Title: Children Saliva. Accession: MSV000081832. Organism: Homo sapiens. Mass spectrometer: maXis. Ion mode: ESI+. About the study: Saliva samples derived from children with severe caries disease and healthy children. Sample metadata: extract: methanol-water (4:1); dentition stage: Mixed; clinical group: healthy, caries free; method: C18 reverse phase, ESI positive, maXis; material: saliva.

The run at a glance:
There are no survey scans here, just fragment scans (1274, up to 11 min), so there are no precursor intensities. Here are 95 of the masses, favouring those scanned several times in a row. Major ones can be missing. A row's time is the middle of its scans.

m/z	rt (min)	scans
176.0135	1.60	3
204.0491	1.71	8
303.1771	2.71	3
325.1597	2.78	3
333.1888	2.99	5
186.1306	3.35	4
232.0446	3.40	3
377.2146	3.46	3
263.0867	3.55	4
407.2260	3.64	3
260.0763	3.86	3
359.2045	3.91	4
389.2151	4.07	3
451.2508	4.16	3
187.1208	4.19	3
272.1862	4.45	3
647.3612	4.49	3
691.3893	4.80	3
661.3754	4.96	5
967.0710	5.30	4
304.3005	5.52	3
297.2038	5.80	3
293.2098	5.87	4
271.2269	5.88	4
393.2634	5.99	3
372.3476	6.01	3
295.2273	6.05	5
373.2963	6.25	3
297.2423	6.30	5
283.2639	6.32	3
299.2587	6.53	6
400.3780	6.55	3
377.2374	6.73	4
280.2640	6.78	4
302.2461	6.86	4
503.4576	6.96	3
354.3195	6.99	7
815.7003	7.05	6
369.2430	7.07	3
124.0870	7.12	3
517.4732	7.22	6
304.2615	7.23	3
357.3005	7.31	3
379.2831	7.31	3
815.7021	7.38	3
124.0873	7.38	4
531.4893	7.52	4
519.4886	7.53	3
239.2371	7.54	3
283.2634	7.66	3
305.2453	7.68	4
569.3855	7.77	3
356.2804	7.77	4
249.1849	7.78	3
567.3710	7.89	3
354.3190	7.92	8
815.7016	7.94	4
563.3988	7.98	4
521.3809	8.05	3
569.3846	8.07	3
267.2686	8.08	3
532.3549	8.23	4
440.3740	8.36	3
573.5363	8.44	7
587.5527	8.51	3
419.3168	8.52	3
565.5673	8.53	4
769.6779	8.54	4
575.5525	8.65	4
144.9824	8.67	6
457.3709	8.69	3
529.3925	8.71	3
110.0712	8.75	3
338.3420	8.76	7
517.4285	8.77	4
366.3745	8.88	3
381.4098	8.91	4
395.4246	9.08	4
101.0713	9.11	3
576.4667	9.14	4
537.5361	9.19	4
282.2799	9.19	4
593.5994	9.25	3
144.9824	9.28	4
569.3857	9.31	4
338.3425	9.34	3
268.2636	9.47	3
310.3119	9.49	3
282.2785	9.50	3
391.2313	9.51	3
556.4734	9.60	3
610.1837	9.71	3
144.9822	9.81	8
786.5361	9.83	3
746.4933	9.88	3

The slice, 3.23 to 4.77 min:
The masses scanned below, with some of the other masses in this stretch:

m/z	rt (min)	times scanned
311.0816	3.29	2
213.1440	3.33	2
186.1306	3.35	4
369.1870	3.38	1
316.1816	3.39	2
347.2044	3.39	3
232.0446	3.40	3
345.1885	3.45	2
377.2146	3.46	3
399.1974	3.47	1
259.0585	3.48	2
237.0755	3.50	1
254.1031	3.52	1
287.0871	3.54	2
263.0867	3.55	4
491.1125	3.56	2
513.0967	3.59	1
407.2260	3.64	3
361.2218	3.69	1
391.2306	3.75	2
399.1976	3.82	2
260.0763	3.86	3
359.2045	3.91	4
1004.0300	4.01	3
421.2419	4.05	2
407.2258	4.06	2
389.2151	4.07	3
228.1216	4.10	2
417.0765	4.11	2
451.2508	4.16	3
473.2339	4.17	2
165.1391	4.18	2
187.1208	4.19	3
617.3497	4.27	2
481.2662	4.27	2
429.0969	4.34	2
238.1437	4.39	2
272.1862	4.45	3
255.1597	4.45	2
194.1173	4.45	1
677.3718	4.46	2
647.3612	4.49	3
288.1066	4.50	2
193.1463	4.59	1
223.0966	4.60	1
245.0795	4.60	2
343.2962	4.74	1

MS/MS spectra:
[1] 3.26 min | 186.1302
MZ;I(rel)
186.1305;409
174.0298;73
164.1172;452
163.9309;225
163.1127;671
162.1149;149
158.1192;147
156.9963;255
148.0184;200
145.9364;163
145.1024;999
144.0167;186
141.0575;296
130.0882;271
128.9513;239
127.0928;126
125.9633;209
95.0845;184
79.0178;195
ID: No confident formula. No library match.

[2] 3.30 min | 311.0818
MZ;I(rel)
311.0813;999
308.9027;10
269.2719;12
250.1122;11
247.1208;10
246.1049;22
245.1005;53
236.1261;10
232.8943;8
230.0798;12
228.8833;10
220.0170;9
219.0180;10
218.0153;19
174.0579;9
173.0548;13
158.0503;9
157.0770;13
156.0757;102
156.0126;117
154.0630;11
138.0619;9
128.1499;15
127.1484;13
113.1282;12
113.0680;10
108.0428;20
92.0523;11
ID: Ion formula C12H15N4O4S+; adduct and structure open.

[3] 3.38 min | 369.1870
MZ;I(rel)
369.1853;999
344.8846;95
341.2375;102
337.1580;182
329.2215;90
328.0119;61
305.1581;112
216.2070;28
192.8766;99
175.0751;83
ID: Ion formula C13H26N6NaO5+; adduct and structure open. Another ion of the same compound would help confirm this.

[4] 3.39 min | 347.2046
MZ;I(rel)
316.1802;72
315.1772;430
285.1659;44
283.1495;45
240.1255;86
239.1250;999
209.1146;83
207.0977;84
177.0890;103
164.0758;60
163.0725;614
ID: [M+H]+ of C13H26N6O5; best candidate, uncertain: COCNc1nc(N(COC)COC)nc(N(COC)COC)n1. Class: Triazines.
Peak assignments: 163.0725 C6H7N6+; 177.0890 C7H9N6+; 207.0977 C7H15N2O5+; 239.1250 C11H17N3O3+•; 283.1495 C11H19N6O3+; 285.1659 C11H21N6O3+; 315.1772 C12H23N6O4+
Chance of each structure for C13H26N6O5 [M+H]+: COCNc1nc(N(COC)COC)nc(N(COC)COC)n1 (0.68); not listed (0.32)

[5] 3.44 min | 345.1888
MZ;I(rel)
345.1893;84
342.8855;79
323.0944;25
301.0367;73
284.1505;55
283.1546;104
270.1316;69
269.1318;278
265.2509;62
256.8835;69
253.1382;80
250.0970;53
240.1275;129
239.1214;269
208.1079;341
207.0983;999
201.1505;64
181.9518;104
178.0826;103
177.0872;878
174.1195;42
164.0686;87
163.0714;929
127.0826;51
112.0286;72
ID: No confident formula. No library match.

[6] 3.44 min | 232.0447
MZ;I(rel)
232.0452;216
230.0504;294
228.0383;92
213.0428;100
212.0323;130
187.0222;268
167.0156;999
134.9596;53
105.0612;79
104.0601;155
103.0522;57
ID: Ion formula C9H11FNO3S+; adduct and structure open. Class: Benzene and substituted derivatives. A better scan would help confirm this.
Peak assignments: 167.0156 C8H7O2S+; 187.0222 C8H8FO2S+; 232.0452 precursor

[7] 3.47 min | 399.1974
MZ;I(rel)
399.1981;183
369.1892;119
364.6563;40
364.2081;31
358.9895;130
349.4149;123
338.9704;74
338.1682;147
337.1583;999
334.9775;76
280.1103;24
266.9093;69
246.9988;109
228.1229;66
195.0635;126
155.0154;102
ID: [M+Na]+ of C14H28N6O6, probably COCN(CO)c1nc(N(COC)COC)nc(N(COC)COC)n1. Another ion of the same compound would help confirm this.
Peak assignments: 337.1583 C12H22N6NaO4+; 399.1981 precursor

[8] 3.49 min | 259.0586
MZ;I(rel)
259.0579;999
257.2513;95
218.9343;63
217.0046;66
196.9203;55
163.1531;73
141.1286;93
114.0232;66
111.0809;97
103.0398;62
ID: Best ion formula, uncertain: C12H12NaO5+. Another ion of the same compound would help confirm this.

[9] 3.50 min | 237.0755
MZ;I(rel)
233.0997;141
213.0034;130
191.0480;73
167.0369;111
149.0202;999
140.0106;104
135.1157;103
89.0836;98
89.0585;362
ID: Ion formula C12H13O5+; adduct and structure open. A better scan would help confirm this. Some main peaks are unassigned, so the spectrum may be mixed.

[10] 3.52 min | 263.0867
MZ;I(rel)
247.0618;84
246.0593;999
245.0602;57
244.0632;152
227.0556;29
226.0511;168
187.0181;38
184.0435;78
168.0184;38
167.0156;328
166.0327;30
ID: [M+NH4]+ of C10H12FNO3S, probably 4-(2-acetamidoethyl)benzenesulfonyl fluoride, CC(=O)NCCc1ccc(S(=O)(=O)F)cc1.
Peak assignments: 167.0156 C8H7O2S+; 246.0593 C10H13FNO3S+
Chance of each structure for C10H12FNO3S [M+NH4]+: 4-(2-acetamidoethyl)benzenesulfonyl fluoride, CC(=O)NCCc1ccc(S(=O)(=O)F)cc1 (0.74); not listed (0.26)

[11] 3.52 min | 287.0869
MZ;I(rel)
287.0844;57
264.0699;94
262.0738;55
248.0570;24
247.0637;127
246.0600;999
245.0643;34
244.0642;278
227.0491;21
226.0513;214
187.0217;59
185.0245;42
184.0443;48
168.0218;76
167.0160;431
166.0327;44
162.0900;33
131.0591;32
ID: Best ion formula, uncertain: C12H16FN2O3S+. Another ion of the same compound would help confirm this.
Peak assignments: 184.0443 C5H11FNO3S+; 246.0600 C10H13FNO3S+; 287.0844 precursor

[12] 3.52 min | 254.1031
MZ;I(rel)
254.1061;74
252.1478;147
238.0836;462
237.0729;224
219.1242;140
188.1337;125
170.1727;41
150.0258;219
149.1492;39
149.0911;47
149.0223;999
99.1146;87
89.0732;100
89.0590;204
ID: Best ion formula, uncertain: C12H16NO5+. A better scan would help confirm this.
Peak assignments: 89.0590 C4H9O2+; 149.0223 C8H5O3+; 238.0836 C12H14O5+•

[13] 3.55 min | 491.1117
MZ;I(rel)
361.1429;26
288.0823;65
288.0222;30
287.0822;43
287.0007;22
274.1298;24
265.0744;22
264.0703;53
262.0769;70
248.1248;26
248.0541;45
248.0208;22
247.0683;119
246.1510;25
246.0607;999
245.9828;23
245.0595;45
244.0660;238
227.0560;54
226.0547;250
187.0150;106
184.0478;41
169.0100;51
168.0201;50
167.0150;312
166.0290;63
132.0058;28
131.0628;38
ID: Appears at about the same time as scan 10, and together they fit one molecule, C10H12FNO3S, as [M+NH4]+ there and [2M+H]+ here. The ion is then C20H25F2N2O6S2+.
Peak assignments: 226.0547 C7H13FNO4S+

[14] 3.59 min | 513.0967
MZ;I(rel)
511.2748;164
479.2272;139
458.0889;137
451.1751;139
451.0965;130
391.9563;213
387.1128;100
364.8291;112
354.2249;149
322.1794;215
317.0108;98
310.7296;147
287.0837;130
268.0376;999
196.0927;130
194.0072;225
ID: Comes out with scan 10, and together they fit one molecule, C10H12FNO3S, as [M+NH4]+ there and [2M+Na]+ here. So this ion is probably C20H24F2N2NaO6S2+.
Peak assignments: 196.0927 C11H12F2N+; 322.1794 C19H24FN2Na+•

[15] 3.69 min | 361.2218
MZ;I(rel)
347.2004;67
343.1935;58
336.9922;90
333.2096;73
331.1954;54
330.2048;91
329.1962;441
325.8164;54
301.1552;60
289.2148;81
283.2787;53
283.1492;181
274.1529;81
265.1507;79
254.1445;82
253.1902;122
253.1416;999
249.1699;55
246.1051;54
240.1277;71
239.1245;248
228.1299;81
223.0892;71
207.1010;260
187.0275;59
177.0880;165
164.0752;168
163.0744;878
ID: Likely formula C14H28N6O5 ([M+H]+, ion C14H29N6O5+). A better scan would help confirm this.
Peak assignments: 163.0744 C10H11O2+; 228.1299 C5H18N5O5+; 253.1416 C12H19N3O3+•; 253.1902 C12H23N5O+•; 265.1507 C9H21N4O5+; 283.1492 C11H19N6O3+
Chance of each structure for C14H28N6O5 [M+H]+: CCN(COC)c1nc(N(CO)COC)nc(N(COC)COC)n1 (0.07); COCN(COC)c1nc(N(C)CCO)nc(N(COC)COC)n1 (0.03); COCN(C)c1nc(N(CCO)COC)nc(N(COC)COC)n1 (0.03); COCN(C)c1nc(N(CCO)COC)nc(N(CCO)COC)n1 (0.03); not listed (0.84)

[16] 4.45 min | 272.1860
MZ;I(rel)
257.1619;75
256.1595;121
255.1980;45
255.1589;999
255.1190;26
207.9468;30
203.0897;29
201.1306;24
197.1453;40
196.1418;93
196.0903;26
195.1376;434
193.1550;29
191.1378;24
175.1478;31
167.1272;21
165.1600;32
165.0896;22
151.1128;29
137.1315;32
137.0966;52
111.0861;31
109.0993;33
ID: Likely formula C14H22O4 ([M+NH4]+, ion C14H26NO4+).
Peak assignments: 137.0966 C9H13O+; 195.1376 C12H19O2+; 255.1589 C14H23O4+
Chance of each structure for C14H22O4 [M+NH4]+: CCC1(C(C)C)OC(=O)C(=C(C)OC(C)=O)C1C (0.16); CC(C)(C)CC(C)(C)C1=CC(=O)OC1CC(=O)O (0.06); CCC1(CC)OC(=O)C(=C(C)OC(C)=O)C1(C)C (0.05); not listed (0.73)

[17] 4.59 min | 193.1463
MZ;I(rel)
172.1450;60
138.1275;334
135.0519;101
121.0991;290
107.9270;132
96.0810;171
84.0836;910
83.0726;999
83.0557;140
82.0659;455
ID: Low-mass fragments fit 138.1275 C9H16N+, 96.0810 C6H10N+, 82.0659 C5H8N+. No confident formula. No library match.

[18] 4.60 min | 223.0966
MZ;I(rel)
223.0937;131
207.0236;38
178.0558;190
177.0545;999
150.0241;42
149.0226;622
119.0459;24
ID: Best structure, with high confidence: Diethyl phthalate, CCOC(=O)c1ccccc1C(=O)OCC (C12H14O4, [M+H]+).
Peak assignments: 149.0226 C8H5O3+; 177.0545 C10H9O3+; 223.0937 precursor
Chance of each structure for C12H14O4 [M+H]+: Diethyl phthalate, CCOC(=O)c1ccccc1C(=O)OCC (0.95); not listed (0.05)

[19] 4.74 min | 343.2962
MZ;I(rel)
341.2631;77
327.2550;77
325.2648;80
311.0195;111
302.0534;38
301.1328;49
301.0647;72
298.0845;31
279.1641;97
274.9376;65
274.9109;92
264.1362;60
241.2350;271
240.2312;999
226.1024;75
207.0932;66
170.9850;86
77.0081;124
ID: Ion formula C19H39N2O3+; adduct and structure open. Class: Carboxylic acids and derivatives.
Peak assignments: 240.2312 C15H30NO+

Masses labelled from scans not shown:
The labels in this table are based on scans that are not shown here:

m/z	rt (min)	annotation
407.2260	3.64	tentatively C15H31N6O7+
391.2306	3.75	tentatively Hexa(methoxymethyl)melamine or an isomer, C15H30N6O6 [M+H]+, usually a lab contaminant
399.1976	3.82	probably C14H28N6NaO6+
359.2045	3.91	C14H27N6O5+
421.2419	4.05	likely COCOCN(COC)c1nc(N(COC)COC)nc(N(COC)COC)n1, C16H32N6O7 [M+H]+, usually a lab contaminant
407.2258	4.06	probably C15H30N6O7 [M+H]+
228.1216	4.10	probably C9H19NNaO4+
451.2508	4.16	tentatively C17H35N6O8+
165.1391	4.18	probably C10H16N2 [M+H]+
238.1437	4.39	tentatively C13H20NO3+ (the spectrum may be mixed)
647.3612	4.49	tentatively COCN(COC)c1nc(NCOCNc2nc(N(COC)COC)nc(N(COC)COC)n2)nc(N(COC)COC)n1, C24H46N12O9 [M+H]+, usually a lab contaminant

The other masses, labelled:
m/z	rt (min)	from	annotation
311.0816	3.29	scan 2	probably C12H15N4O4S+
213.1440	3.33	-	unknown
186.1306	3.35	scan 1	unknown
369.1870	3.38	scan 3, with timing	probably [M+Na]+ of the molecule that gives 347.2044 (tentatively COCNc1nc(N(COC)COC)nc(N(COC)COC)n1), usually a lab contaminant
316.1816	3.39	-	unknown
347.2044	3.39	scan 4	tentatively COCNc1nc(N(COC)COC)nc(N(COC)COC)n1, C13H26N6O5 [M+H]+, usually a lab contaminant
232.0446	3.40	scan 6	probably C9H11FNO3S+
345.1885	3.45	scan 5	unknown
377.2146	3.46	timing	probably [M+H]+ of the molecule that gives 399.1974 (likely COCN(CO)c1nc(N(COC)COC)nc(N(COC)COC)n1), usually a lab contaminant
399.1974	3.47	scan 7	likely COCN(CO)c1nc(N(COC)COC)nc(N(COC)COC)n1, C14H28N6O6 [M+Na]+, usually a lab contaminant
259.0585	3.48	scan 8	tentatively C12H12NaO5+
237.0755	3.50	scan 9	probably C12H13O5+ (the spectrum may be mixed)
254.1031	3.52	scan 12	tentatively C12H16NO5+
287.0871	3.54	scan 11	tentatively C12H16FN2O3S+
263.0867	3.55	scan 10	likely 4-(2-acetamidoethyl)benzenesulfonyl fluoride, C10H12FNO3S [M+NH4]+
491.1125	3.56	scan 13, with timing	probably [2M+H]+ of the molecule that gives 263.0867 (likely 4-(2-acetamidoethyl)benzenesulfonyl fluoride)
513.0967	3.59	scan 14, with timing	probably [2M+Na]+ of the molecule that gives 263.0867 (likely 4-(2-acetamidoethyl)benzenesulfonyl fluoride)
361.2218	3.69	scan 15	probably C14H28N6O5 [M+H]+
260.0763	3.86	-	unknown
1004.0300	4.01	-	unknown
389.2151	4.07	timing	probably [M+H-H2O]+ of the molecule that gives 407.2258 (C15H30N6O7)
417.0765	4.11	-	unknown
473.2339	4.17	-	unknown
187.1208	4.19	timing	probably [M+Na]+ of the molecule that gives 165.1391 (C10H16N2)
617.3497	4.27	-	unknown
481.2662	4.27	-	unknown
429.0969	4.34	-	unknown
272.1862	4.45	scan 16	probably C14H22O4 [M+NH4]+
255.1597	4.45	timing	probably [M+H]+ of the molecule that gives 272.1862 (C14H22O4)
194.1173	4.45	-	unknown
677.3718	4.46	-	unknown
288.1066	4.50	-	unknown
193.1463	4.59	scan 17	unknown
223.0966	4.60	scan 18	Diethyl phthalate, C12H14O4 [M+H]+, usually a lab contaminant
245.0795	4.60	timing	probably [M+Na]+ of the molecule that gives 223.0966 (Diethyl phthalate), usually a lab contaminant
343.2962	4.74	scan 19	C19H39N2O3+

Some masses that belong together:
- At 3.39 min, 2 masses probably come from one molecule, tentatively COCNc1nc(N(COC)COC)nc(N(COC)COC)n1 (C13H26N6O5), usually a lab contaminant: 347.2044 [M+H]+ and 369.1870 [M+Na]+.
- At 3.47 min, 2 masses probably come from one molecule, likely COCN(CO)c1nc(N(COC)COC)nc(N(COC)COC)n1 (C14H28N6O6), usually a lab contaminant: 399.1974 [M+Na]+ and 377.2146 [M+H]+.
- At 3.55 min, 3 masses probably come from one molecule, likely 4-(2-acetamidoethyl)benzenesulfonyl fluoride (C10H12FNO3S): 263.0867 [M+NH4]+, 491.1125 [2M+H]+ and 513.0967 [2M+Na]+.
- At 4.06 min, 2 masses probably come from one molecule, C15H30N6O7: 407.2258 [M+H]+ and 389.2151 [M+H-H2O]+.
- At 4.18 min, 2 masses probably come from one molecule, C10H16N2: 165.1391 [M+H]+ and 187.1208 [M+Na]+.
- At 4.45 min, 2 masses probably come from one molecule, C14H22O4: 272.1862 [M+NH4]+ and 255.1597 [M+H]+.
- At 4.60 min, 2 masses probably come from one molecule, Diethyl phthalate (C12H14O4), usually a lab contaminant: 223.0966 [M+H]+ and 245.0795 [M+Na]+.